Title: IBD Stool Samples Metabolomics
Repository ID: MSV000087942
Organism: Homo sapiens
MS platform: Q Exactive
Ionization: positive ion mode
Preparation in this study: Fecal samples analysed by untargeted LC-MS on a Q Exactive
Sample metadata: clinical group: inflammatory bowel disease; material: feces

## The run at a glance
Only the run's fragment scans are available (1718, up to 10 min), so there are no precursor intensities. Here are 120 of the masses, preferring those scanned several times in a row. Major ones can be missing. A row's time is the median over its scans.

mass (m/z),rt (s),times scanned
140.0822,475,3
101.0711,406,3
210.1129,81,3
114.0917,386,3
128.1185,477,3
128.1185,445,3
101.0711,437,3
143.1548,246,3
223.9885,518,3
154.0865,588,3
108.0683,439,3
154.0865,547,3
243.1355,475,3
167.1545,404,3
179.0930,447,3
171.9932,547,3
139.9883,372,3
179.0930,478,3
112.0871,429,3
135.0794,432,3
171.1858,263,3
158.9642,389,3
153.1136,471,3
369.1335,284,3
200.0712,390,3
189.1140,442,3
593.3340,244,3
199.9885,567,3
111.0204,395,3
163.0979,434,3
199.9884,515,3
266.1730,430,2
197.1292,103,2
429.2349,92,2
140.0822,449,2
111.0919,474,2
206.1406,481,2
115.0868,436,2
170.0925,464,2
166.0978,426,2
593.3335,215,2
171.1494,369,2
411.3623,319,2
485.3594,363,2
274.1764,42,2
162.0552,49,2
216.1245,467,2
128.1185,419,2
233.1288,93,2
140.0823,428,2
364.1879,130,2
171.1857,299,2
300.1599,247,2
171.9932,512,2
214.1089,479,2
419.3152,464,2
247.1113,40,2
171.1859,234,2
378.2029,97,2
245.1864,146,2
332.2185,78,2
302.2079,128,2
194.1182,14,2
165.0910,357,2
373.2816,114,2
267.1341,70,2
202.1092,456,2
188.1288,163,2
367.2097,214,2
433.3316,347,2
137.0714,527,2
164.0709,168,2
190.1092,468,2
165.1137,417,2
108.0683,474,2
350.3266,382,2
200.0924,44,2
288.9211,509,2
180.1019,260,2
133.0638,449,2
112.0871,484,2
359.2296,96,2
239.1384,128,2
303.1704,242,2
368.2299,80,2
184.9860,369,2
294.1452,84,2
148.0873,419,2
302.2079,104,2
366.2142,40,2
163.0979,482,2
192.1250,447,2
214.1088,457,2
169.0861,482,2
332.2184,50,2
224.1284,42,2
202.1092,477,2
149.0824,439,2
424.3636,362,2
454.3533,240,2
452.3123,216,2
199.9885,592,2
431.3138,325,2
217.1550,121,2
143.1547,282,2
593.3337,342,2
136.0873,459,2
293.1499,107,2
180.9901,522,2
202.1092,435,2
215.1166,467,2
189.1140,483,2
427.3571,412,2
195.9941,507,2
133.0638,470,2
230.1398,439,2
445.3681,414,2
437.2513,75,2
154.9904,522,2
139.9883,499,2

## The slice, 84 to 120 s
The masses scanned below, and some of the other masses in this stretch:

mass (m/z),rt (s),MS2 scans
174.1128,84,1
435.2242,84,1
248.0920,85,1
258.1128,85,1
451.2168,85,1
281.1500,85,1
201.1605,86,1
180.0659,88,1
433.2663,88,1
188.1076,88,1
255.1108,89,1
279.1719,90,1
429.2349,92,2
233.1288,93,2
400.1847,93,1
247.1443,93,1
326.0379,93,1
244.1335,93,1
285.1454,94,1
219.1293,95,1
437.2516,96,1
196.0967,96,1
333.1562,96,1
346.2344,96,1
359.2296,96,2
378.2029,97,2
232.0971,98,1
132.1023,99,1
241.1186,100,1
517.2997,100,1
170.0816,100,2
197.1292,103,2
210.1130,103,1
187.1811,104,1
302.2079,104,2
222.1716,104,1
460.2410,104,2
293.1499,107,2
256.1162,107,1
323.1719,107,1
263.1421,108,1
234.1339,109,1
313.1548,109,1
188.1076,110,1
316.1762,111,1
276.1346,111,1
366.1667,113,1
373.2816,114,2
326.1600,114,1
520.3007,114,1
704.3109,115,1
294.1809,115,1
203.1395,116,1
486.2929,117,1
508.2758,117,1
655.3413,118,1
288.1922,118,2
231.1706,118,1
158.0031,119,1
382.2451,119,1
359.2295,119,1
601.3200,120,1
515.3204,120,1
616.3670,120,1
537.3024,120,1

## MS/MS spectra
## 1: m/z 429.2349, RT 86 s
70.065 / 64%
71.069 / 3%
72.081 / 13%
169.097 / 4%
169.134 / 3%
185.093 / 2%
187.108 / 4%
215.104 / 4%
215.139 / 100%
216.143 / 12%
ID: Likely formula C19H32N4O7 ([M+H]+, ion C19H33N4O7+). Estimated probability 1.00. Likely class: Polypeptides.
Possible structures for C19H32N4O7 [M+H]+ (probability): CC(C)C(N)C(=O)NC(CC(=O)O)C(=O)N1CCCC1C(=O)NC(C(=O)O)C(C)C (in silico) 22% | something else 78%
Peak assignments: 70.065 C4H8N+ | 72.081 C4H10N+ | 169.097 C8H13N2O2+ | 215.139 C10H19N2O3+

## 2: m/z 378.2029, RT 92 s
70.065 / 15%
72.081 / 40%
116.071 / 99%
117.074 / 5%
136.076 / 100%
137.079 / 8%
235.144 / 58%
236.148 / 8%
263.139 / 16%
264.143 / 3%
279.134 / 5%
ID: Likely formula C19H27N3O5 ([M+H]+, ion C19H28N3O5+). Estimated probability 1.00. Likely class: Carboxylic acids and derivatives.
Possible structures for C19H27N3O5 [M+H]+ (probability): Val-Tyr-Pro, CC(C)C(N)C(=O)NC(Cc1ccc(O)cc1)C(=O)N1CCCC1C(=O)O 27% | Tyr-Val-Pro, CC(C)C(NC(=O)C(N)Cc1ccc(O)cc1)C(=O)N1CCCC1C(=O)O 20% | something else 53%
Peak assignments: 70.065 C4H8N+ | 72.081 C4H10N+ | 116.071 C5H10NO2+ | 136.076 C8H10NO+ | 235.144 C13H19N2O2+ | 263.139 C14H19N2O3+ | 279.134 C14H19N2O4+ (C5H9NO lost)

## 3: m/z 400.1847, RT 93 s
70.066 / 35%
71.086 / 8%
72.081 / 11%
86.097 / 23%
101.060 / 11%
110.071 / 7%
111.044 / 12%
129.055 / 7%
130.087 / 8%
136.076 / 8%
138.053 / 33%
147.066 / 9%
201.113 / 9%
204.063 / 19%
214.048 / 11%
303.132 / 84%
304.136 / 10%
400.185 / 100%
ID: Elutes with scan 2, and together they fit one molecule, C19H27N3O5, as [M+H]+ there and [M+Na]+ here. The ion is then C19H27N3NaO5+.
Possible structures for C19H27N3O5 [M+Na]+ (probability): Val-Tyr-Pro, CC(C)C(N)C(=O)NC(Cc1ccc(O)cc1)C(=O)N1CCCC1C(=O)O 7% | Tyr-Val-Pro, CC(C)C(NC(=O)C(N)Cc1ccc(O)cc1)C(=O)N1CCCC1C(=O)O 4% | something else 89%
Peak assignments: 70.066 C4H8N+ | 71.086 C5H11+ | 72.081 C4H10N+ | 86.097 C5H12N+ | 101.060 C5H9O2+ | 110.071 C5H8N3+ | 111.044 C6H7O2+ | 129.055 C6H9O3+ | 130.087 C6H12NO2+ | 136.076 C8H10NO+ | 138.053 C5H9NNaO2+ | 147.066 C6H11O4+ | 201.113 C10H17O4+ | 204.063 C9H11NNaO3+ | 214.048 C10H9NNaO3+ | 303.132 C14H20N2NaO4+ (C5H7NO lost) | 400.185 C19H27N3NaO5+ precursor

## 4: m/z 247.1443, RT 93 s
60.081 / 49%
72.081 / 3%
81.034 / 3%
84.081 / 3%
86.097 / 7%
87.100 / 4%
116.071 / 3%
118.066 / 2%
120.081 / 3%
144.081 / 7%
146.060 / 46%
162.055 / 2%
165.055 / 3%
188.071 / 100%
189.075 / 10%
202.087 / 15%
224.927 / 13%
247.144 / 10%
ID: Level 3: C14H18N2O2 | [M+H]+ | Hypaphorine or isomer | C[N+](C)(C)C(Cc1c[nH]c2ccccc12)C(=O)[O-]. Compound class: Organic acids and derivatives > Carboxylic acids and derivatives.
Peak assignments: 60.081 C3H10N+ | 118.066 C8H8N+ | 144.081 C10H10N+ | 146.060 C9H8NO+ | 188.071 C11H10NO2+ (C3H9N lost) | 247.144 C14H19N2O2+ precursor

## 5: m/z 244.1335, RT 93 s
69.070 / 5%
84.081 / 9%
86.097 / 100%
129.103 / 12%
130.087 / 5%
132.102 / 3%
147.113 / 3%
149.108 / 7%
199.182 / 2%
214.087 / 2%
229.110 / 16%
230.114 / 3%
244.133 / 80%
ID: Likely formula C15H17NO2 ([M+H]+, ion C15H18NO2+). Estimated probability 0.72.
Possible structures for C15H17NO2 [M+H]+ (probability): 4-methoxy-N-(4-methoxyphenyl)-N-methylaniline, COc1ccc(N(C)c2ccc(OC)cc2)cc1 10% | 5,8-dimethoxy-1,2,3,4-tetrahydroacridine, COc1ccc(OC)c2nc3c(cc12)CCCC3 8% | something else 82%
Peak assignments: 69.070 C5H9+ | 84.081 C5H10N+ | 86.097 C5H12N+ | 130.087 C6H12NO2+ | 229.110 C14H15NO2+• | 244.133 C15H18NO2+ precursor

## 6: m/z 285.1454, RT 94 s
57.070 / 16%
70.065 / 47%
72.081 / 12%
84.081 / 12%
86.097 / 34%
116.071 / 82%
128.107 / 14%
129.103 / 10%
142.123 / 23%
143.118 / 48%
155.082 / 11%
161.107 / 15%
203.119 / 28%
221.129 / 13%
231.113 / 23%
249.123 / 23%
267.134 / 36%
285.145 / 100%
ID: Best ion formula, uncertain: C13H21N2O5+. Estimated probability 0.82.
Peak assignments: 57.070 C4H9+ | 70.065 C4H8N+ | 72.081 C4H10N+ | 84.081 C5H10N+ | 86.097 C5H12N+ | 116.071 C5H10NO2+ | 128.107 C7H14NO+ | 129.103 C6H13N2O+ | 142.123 C8H16NO+ | 143.118 C7H15N2O+ | 155.082 C7H11N2O2+ | 161.107 C10H13N2+ | 203.119 C12H15N2O+ | 221.129 C12H17N2O2+ (CH2O2 + H2O lost) | 231.113 C13H15N2O2+ (3 H2O lost) | 249.123 C13H17N2O3+ (2 H2O lost) | 267.134 C13H19N2O4+ (H2O lost) | 285.145 C13H21N2O5+ precursor

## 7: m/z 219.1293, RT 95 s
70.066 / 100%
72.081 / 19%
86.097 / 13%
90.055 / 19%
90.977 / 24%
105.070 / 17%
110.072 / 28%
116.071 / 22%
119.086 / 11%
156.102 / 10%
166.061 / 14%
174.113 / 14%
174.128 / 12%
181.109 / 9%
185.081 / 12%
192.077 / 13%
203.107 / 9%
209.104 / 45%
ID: Low-mass fragments fit 86.097 C5H12N+, 72.081 C4H10N+, 70.066 C4H8N+. Formula: undetermined. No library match.

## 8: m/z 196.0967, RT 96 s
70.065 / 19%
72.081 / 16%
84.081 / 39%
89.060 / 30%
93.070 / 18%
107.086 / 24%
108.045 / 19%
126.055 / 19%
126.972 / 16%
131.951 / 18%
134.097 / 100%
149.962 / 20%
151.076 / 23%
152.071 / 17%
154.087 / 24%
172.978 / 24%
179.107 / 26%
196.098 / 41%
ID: Likely formula C10H13NO3 ([M+H]+, ion C10H14NO3+). Estimated probability 0.76.
Peak assignments: 70.065 C4H8N+ | 72.081 C4H10N+ | 84.081 C5H10N+ | 89.060 C4H9O2+ | 93.070 C7H9+ | 107.086 C8H11+ (C2H3NO3 lost) | 108.045 C6H6NO+ (C4H8O2 lost) | 126.055 C6H8NO2+ (C4H6O lost) | 134.097 C9H12N+ (CH2O3 lost) | 151.076 C9H11O2+ (CH3NO lost) | 152.071 C8H10NO2+ (C2H4O lost) | 154.087 C8H12NO2+ (C2H2O lost) | 196.098 C10H14NO3+ precursor

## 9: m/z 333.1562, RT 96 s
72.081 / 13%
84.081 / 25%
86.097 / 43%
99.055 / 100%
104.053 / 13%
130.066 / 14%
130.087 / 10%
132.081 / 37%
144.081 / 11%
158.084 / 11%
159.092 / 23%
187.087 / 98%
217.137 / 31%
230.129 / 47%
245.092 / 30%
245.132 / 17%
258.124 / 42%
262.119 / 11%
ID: [M+H]+ of C16H20N4O4; probably CC(N)C(=O)NC(Cc1c[nH]c2ccccc12)C(=O)NCC(=O)O or a near isomer. Estimated probability 0.70.
Peak assignments: 72.081 C4H10N+ | 84.081 C5H10N+ | 86.097 C5H12N+ | 99.055 C4H7N2O+ | 130.066 C9H8N+ | 130.087 C6H12NO2+ | 132.081 C9H10N+ | 144.081 C10H10N+ | 158.084 C10H10N2+• | 159.092 C10H11N2+ | 187.087 C11H11N2O+ | 230.129 C13H16N3O+ | 245.092 C13H13N2O3+ (C3H8N2O lost) | 258.124 C14H16N3O2+ (C2H5NO2 lost) | 262.119 C13H16N3O3+ (C3H5NO lost)

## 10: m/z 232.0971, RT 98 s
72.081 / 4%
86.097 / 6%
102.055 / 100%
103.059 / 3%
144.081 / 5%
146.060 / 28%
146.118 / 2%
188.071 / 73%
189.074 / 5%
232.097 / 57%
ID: Composition C13H14NO3+; not identified further. Estimated probability 0.93.
Peak assignments: 102.055 C4H8NO2+ | 144.081 C10H10N+ (C3H4O3 lost) | 146.060 C9H8NO+ (C4H6O2 lost) | 188.071 C11H10NO2+ (C2H4O lost) | 232.097 C13H14NO3+ precursor

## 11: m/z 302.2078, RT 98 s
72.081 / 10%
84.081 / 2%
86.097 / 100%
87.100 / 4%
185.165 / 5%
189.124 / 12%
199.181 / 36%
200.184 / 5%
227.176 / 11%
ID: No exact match. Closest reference: H-Leu-Ile-OH, CCC(C)C(NC(=O)C(N)CC(C)C)C(=O)O ([M+H]+ 245.1860), shifted by +57.0215 (+C2H3NO). Ion C14H28N3O4+, neutral C14H27N3O4. Most simply a glycine residue added, position undetermined. The link is tentative.
Peak assignments: 72.081 C4H10N+ | 84.081 C5H10N+ | 86.097 C5H12N+ | 185.165 C10H21N2O+ | 189.124 C8H17N2O3+ | 199.181 C11H23N2O+

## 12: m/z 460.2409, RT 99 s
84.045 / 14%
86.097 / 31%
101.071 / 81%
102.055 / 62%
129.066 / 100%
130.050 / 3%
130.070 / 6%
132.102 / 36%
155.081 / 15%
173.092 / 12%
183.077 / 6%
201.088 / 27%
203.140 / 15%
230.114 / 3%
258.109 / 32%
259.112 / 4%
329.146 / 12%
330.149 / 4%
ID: Likely formula C19H33N5O8 ([M+H]+, ion C19H34N5O8+). Estimated probability 0.98. Likely class: Carboxylic acids and derivatives.
Peak assignments: 84.045 C4H6NO+ | 86.097 C5H12N+ | 101.071 C4H9N2O+ | 102.055 C4H8NO2+ | 129.066 C5H9N2O2+ | 132.102 C6H14NO2+ | 155.081 C7H11N2O2+ | 173.092 C7H13N2O3+ | 183.077 C8H11N2O3+ | 201.088 C8H13N2O4+ | 203.140 C9H19N2O3+ | 258.109 C10H16N3O5+ | 329.146 C13H21N4O6+

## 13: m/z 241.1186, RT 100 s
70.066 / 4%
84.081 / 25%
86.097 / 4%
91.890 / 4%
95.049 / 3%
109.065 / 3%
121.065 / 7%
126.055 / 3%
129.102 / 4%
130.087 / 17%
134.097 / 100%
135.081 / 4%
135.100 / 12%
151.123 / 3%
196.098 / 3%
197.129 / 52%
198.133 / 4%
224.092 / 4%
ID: Likely formula C11H16N2O4 ([M+H]+, ion C11H17N2O4+). Estimated probability 0.88. Likely class: Carboxylic acids and derivatives.
Possible structures for C11H16N2O4 [M+H]+ (probability): NC(CCCCn1cccc1C(=O)O)C(=O)O (in silico) 12% | something else 88%
Peak assignments: 70.066 C4H8N+ | 84.081 C5H10N+ | 86.097 C5H12N+ | 121.065 C8H9O+ | 130.087 C6H12NO2+ | 134.097 C9H12N+ | 197.129 C10H17N2O2+ (CO2 lost) | 224.092 C11H14NO4+ (NH3 lost)

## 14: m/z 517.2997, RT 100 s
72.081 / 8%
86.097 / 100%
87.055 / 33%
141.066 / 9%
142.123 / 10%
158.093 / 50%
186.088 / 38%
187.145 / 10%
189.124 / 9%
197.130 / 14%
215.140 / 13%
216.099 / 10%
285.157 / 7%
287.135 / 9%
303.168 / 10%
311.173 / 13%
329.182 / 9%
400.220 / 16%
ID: Likely formula C22H40N6O8 ([M+H]+, ion C22H41N6O8+). Estimated probability 0.91. Likely class: Carboxylic acids and derivatives.
Possible structures for C22H40N6O8 [M+H]+ (probability): CC(C)CC(N)C(=O)NC(C(=O)NC(CC(N)=O)C(=O)NC(C)C(=O)NC(C(=O)O)C(C)C)C(C)O (in silico) 10% | something else 90%
Peak assignments: 72.081 C4H10N+ | 86.097 C5H12N+ | 87.055 C3H7N2O+ | 141.066 C6H9N2O2+ | 142.123 C8H16NO+ | 158.093 C6H12N3O2+ | 186.088 C7H12N3O3+ | 187.145 C9H19N2O2+ | 189.124 C8H17N2O3+ | 197.130 C10H17N2O2+ | 215.140 C10H19N2O3+ | 216.099 C8H14N3O4+ | 285.157 C12H21N4O4+ | 287.135 C11H19N4O5+ | 303.168 C12H23N4O5+ | 311.173 C14H23N4O4+ | 329.182 C14H25N4O5+ | 400.220 C17H30N5O6+

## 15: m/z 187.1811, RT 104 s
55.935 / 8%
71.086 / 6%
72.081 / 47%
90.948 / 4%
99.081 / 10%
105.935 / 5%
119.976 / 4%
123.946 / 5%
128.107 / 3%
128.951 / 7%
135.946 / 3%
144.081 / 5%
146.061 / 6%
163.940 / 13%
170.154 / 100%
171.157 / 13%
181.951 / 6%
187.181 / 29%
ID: Likely formula C10H22N2O ([M+H]+, ion C10H23N2O+). Estimated probability 0.98.
Peak assignments: 71.086 C5H11+ | 72.081 C4H10N+ | 99.081 C6H11O+ (C4H12N2 lost) | 170.154 C10H20NO+ (NH3 lost) | 187.181 C10H23N2O+ precursor

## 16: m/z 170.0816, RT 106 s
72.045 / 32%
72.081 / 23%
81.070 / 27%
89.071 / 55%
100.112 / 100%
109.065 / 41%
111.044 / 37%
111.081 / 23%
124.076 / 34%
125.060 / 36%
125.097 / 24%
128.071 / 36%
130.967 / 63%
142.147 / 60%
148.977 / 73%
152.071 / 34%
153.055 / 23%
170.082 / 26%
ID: Best ion formula, uncertain: C8H12NO3+. Estimated probability 0.64.
Peak assignments: 72.045 C3H6NO+ (C5H6O2 lost) | 72.081 C4H10N+ (C4H2O3 lost) | 81.070 C6H9+ (C2H3NO3 lost) | 109.065 C7H9O+ (CH3NO2 lost) | 111.044 C6H7O2+ (C2H5NO lost) | 111.081 C7H11O+ (CHNO2 lost) | 124.076 C7H10NO+ (CH2O2 lost) | 125.060 C7H9O2+ (CH3NO lost) | 128.071 C6H10NO2+ (C2H2O lost) | 152.071 C8H10NO2+ (H2O lost) | 153.055 C8H9O3+ (NH3 lost) | 170.082 C8H12NO3+ precursor

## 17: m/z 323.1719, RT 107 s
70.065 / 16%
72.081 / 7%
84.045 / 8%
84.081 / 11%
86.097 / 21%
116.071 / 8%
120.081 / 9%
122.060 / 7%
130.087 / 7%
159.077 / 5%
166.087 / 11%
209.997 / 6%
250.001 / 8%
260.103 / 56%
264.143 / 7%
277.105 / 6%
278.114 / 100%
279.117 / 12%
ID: Likely formula C15H22N4O4 ([M+H]+, ion C15H23N4O4+). This scan alone may not settle the call. Estimated probability 0.74.
Peak assignments: 70.065 C4H8N+ | 72.081 C4H10N+ | 84.045 C4H6NO+ | 84.081 C5H10N+ | 86.097 C5H12N+ | 116.071 C5H10NO2+ | 120.081 C8H10N+ | 122.060 C7H8NO+ | 130.087 C6H12NO2+ | 159.077 C6H11N2O3+ | 166.087 C9H12NO2+ | 260.103 C13H14N3O3+ | 278.114 C13H16N3O4+ (C2H7N lost)

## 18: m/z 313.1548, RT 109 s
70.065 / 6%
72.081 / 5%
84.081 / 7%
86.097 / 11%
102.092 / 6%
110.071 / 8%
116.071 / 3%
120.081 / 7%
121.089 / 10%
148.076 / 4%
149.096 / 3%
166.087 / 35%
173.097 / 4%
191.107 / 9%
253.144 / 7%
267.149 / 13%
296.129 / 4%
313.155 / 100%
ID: Likely formula C18H20N2O3 ([M+H]+, ion C18H21N2O3+). Estimated probability 0.98.
Peak assignments: 70.065 C4H8N+ | 72.081 C4H10N+ | 84.081 C5H10N+ | 86.097 C5H12N+ | 102.092 C5H12NO+ | 116.071 C5H10NO2+ | 120.081 C8H10N+ | 121.089 C8H11N+• | 148.076 C9H10NO+ | 149.096 C10H13O+ | 166.087 C9H12NO2+ | 173.097 C12H13O+ | 191.107 C12H15O2+ | 267.149 C17H19N2O+ (CH2O2 lost) | 296.129 C18H18NO3+ (NH3 lost) | 313.155 C18H21N2O3+ precursor

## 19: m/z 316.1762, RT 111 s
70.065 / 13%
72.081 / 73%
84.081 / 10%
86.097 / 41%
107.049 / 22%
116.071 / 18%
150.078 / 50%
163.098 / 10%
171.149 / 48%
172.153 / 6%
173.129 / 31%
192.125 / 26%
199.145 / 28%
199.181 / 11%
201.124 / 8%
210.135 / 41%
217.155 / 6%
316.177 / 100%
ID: Best ion formula, uncertain: C15H26NO6+. This scan alone may not settle the call.

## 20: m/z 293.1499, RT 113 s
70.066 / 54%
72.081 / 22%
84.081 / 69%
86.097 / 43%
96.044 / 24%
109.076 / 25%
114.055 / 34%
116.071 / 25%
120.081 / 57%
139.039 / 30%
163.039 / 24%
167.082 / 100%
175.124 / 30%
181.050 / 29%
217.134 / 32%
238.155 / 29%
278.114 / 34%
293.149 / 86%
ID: Best ion formula, uncertain: C15H21N2O4+. Estimated probability 0.80.
Peak assignments: 70.066 C4H8N+ | 72.081 C4H10N+ | 84.081 C5H10N+ | 86.097 C5H12N+ | 96.044 C5H6NO+ | 109.076 C6H9N2+ | 114.055 C5H8NO2+ | 116.071 C5H10NO2+ | 120.081 C8H10N+ | 139.039 C7H7O3+ | 163.039 C9H7O3+ | 167.082 C8H11N2O2+ | 175.124 C11H15N2+ | 181.050 C9H9O4+ | 217.134 C13H17N2O+ (C2H4O3 lost) | 293.149 C15H21N2O4+ precursor

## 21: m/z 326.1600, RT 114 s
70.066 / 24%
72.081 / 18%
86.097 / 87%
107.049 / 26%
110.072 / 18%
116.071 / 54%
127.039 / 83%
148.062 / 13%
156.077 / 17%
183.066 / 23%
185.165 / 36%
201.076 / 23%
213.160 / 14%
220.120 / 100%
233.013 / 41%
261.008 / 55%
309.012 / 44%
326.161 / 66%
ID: Best ion formula, uncertain: C16H24NO6+. The call may need more than this one scan.

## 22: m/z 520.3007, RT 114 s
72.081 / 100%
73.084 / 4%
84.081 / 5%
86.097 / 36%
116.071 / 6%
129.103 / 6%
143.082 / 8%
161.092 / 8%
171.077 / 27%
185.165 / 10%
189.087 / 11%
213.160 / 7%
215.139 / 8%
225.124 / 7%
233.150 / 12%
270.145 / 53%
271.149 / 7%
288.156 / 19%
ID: Tentatively Seryl-Threonyl-Valyl-Leucyl-Threonine, CC(C)CC(NC(=O)C(NC(=O)C(NC(=O)C(N)CO)C(C)O)C(C)C)C(=O)NC(C(=O)O)C(C)O or a related isomer (C22H41N5O9, [M+H]+). Estimated probability 0.51. Likely class: Carboxylic acids and derivatives.
Peak assignments: 72.081 C4H10N+ | 84.081 C5H10N+ | 86.097 C5H12N+ | 116.071 C5H10NO2+ | 129.103 C6H13N2O+ | 143.082 C6H11N2O2+ | 161.092 C6H13N2O3+ | 171.077 C7H11N2O3+ | 185.165 C10H21N2O+ | 189.087 C7H13N2O4+ | 213.160 C11H21N2O2+ | 215.139 C10H19N2O3+ | 225.124 C11H17N2O3+ | 233.150 C10H21N2O4+ | 270.145 C12H20N3O4+ | 288.156 C12H22N3O5+

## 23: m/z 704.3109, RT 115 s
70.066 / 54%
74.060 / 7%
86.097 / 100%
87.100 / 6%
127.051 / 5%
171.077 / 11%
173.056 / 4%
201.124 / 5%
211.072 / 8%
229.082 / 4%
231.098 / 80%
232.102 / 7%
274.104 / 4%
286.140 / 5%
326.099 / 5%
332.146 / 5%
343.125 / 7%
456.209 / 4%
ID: Low-mass fragments fit 171.077 C7H11N2O3+, 86.097 C5H12N+, 74.060 C3H8NO+, 70.066 C4H8N+. Formula: undetermined. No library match.

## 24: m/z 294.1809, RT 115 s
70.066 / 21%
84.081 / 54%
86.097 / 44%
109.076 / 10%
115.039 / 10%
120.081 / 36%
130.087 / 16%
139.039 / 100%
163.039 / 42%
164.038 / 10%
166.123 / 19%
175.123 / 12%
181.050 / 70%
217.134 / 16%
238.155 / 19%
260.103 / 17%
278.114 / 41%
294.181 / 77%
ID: Low-mass fragments fit 166.123 C10H16NO+, 139.039 C7H7O3+, 130.087 C6H12NO2+, 120.081 C8H10N+, 115.039 C5H7O3+, 109.076 C6H9N2+, 86.097 C5H12N+, 84.081 C5H10N+, 70.066 C4H8N+. Formula: undetermined. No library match.

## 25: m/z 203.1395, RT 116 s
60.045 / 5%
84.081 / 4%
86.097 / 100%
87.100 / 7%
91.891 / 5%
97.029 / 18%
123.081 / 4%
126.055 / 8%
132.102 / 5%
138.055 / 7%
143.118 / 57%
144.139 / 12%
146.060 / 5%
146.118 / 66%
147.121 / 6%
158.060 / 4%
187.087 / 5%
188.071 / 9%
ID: Likely formula C9H18N2O3 ([M+H]+, ion C9H19N2O3+). Estimated probability 0.93. Likely class: Carboxylic acids and derivatives.
Possible structures for C9H18N2O3 [M+H]+ (probability): methyl (2S)-2-[(2-aminoacetyl)amino]-4-methylpentanoate, COC(=O)C(CC(C)C)NC(=O)CN 13% | methyl (2S,3S)-2-[(2-aminoacetyl)amino]-3-methylpentanoate, CCC(C)C(NC(=O)CN)C(=O)OC 6% | something else 81%
Peak assignments: 60.045 C2H6NO+ | 84.081 C5H10N+ | 86.097 C5H12N+ | 97.029 C5H5O2+ | 123.081 C8H11O+ | 126.055 C6H8NO2+ | 132.102 C6H14NO2+ (C3H5NO lost) | 143.118 C7H15N2O+ (C2H4O2 lost) | 144.139 C8H18NO+ (CHNO2 lost) | 146.118 C7H16NO2+ (C2H3NO lost)

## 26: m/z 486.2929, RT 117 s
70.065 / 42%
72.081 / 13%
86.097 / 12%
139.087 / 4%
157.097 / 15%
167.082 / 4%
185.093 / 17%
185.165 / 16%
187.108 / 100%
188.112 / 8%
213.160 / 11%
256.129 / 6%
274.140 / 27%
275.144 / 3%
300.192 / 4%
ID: Likely formula C22H39N5O7 ([M+H]+, ion C22H40N5O7+). Estimated probability 1.00. Likely class: Polypeptides.
Possible structures for C22H39N5O7 [M+H]+ (probability): CC(C)CC(NC(=O)C(N)C(C)C)C(=O)NC(CO)C(=O)N1CCCC1C(=O)NC(C)C(=O)O 11% | CCC(C)C(NC(=O)C(N)C(C)C)C(=O)NC(CO)C(=O)N1CCCC1C(=O)NC(C)C(=O)O (in silico) 3% | something else 86%
Peak assignments: 70.065 C4H8N+ | 72.081 C4H10N+ | 86.097 C5H12N+ | 139.087 C7H11N2O+ | 157.097 C7H13N2O2+ | 167.082 C8H11N2O2+ | 185.093 C8H13N2O3+ | 185.165 C10H21N2O+ | 187.108 C8H15N2O3+ | 213.160 C11H21N2O2+ | 256.129 C11H18N3O4+ | 274.140 C11H20N3O5+

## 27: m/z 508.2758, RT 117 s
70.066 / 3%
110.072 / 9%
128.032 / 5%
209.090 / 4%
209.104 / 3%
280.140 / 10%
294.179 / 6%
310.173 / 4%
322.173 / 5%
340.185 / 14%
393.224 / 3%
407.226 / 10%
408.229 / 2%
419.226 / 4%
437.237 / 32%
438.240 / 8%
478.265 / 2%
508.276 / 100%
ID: Appears at about the same time as scan 26, and the two masses fit one molecule, C22H39N5O7, as [M+H]+ there and [M+Na]+ here. From this scan alone: Best ion formula, uncertain: C24H38N5O7+. This scan alone may not settle the call.

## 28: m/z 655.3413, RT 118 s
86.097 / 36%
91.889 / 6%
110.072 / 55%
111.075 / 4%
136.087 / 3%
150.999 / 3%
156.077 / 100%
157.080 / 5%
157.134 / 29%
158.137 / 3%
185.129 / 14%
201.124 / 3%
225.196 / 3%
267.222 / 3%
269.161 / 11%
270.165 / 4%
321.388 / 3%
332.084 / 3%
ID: Best ion formula, uncertain: C28H47N8O10+. Estimated probability 0.74.
Peak assignments: 86.097 C5H12N+ | 110.072 C5H8N3+ | 156.077 C6H10N3O2+ | 157.134 C8H17N2O+ | 185.129 C9H17N2O2+ | 269.161 C12H21N4O3+

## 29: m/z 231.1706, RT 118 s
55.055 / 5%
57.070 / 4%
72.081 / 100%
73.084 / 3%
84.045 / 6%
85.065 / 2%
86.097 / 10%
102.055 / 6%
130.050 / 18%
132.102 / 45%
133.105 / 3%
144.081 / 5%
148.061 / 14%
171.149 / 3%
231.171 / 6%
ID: Likely formula C11H22N2O3 ([M+H]+, ion C11H23N2O3+). Estimated probability 0.97. Likely class: Carboxylic acids and derivatives.
Peak assignments: 55.055 C4H7+ | 72.081 C4H10N+ | 84.045 C4H6NO+ | 86.097 C5H12N+ | 102.055 C4H8NO2+ | 130.050 C5H8NO3+ | 132.102 C6H14NO2+ (C5H9NO lost) | 231.171 C11H23N2O3+ precursor

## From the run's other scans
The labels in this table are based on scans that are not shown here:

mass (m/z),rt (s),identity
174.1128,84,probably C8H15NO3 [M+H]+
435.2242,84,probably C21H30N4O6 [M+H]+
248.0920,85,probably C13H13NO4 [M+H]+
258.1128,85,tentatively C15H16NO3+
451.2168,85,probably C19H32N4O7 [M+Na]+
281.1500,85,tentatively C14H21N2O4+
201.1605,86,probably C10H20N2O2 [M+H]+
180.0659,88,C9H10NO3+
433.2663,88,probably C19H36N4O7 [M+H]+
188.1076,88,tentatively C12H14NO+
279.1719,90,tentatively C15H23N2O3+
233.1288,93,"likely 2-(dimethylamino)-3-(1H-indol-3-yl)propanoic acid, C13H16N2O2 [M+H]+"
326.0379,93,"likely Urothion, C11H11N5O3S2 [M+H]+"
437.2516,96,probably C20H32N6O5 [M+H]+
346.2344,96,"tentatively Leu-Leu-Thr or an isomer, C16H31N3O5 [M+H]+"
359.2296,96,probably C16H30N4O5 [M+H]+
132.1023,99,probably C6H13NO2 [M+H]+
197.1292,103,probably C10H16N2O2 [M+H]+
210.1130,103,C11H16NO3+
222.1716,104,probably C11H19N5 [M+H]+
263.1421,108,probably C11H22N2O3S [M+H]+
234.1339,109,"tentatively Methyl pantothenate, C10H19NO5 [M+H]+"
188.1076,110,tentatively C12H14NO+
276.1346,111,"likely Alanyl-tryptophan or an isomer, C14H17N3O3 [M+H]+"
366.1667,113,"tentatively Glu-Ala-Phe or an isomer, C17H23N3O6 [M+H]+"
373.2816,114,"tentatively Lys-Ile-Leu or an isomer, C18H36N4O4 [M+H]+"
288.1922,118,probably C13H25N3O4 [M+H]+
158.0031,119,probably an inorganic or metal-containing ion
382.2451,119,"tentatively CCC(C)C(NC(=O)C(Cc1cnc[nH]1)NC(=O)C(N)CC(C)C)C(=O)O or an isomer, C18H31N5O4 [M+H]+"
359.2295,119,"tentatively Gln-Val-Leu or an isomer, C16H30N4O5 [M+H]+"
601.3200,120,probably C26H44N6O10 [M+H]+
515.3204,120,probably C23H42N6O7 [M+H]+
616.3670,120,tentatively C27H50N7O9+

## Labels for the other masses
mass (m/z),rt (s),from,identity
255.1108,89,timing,probably [M+Na]+ of the molecule that gives 233.1288 (C13H16N2O2)
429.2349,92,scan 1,probably C19H32N4O7 [M+H]+
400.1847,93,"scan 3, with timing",probably [M+Na]+ of the molecule that gives 378.2029 (C19H27N3O5)
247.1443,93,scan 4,"tentatively Hypaphorine or an isomer, C14H18N2O2 [M+H]+"
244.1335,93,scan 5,probably C15H17NO2 [M+H]+
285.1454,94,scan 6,tentatively C13H21N2O5+
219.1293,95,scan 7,unlabelled
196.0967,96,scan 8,probably C10H13NO3 [M+H]+
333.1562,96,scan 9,"likely CC(N)C(=O)NC(Cc1c[nH]c2ccccc12)C(=O)NCC(=O)O or an isomer, C16H20N4O4 [M+H]+"
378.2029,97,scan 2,probably C19H27N3O5 [M+H]+
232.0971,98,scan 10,C13H14NO3+
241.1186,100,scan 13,probably C11H16N2O4 [M+H]+
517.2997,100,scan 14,probably C22H40N6O8 [M+H]+
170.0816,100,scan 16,tentatively C8H12NO3+
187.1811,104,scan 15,probably C10H22N2O [M+H]+
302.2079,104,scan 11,probably C14H27N3O4 [M+H]+
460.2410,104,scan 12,probably C19H33N5O8 [M+H]+
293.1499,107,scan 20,tentatively C15H21N2O4+
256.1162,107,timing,probably [M+Na]+ of the molecule that gives 234.1339 (tentatively Methyl pantothenate)
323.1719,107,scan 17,probably C15H22N4O4 [M+H]+
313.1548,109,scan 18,probably C18H20N2O3 [M+H]+
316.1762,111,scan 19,tentatively C15H26NO6+
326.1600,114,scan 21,tentatively C16H24NO6+
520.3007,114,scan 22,"tentatively Seryl-Threonyl-Valyl-Leucyl-Threonine or an isomer, C22H41N5O9 [M+H]+"
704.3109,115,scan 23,unlabelled
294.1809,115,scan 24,unlabelled
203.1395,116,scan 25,probably C9H18N2O3 [M+H]+
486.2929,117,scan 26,probably C22H39N5O7 [M+H]+
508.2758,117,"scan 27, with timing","tentatively C24H38N5O7+, though it may just be [M+Na]+ of the molecule that gives 486.2929 (C22H39N5O7)"
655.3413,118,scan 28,tentatively C28H47N8O10+
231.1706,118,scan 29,probably C11H22N2O3 [M+H]+
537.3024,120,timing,probably [M+Na]+ of the molecule that gives 515.3204 (C23H42N6O7)

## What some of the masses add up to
- At 93 s, 2 masses probably come from one molecule, likely 2-(dimethylamino)-3-(1H-indol-3-yl)propanoic acid (C13H16N2O2): 233.1288 [M+H]+ and 255.1108 [M+Na]+.
- At 97 s, 2 masses probably come from one molecule, C19H27N3O5: 378.2029 [M+H]+ and 400.1847 [M+Na]+.
- At 109 s, 2 masses probably come from one molecule, tentatively Methyl pantothenate (C10H19NO5): 234.1339 [M+H]+ and 256.1162 [M+Na]+.
- At 120 s, 2 masses probably come from one molecule, C23H42N6O7: 515.3204 [M+H]+ and 537.3024 [M+Na]+.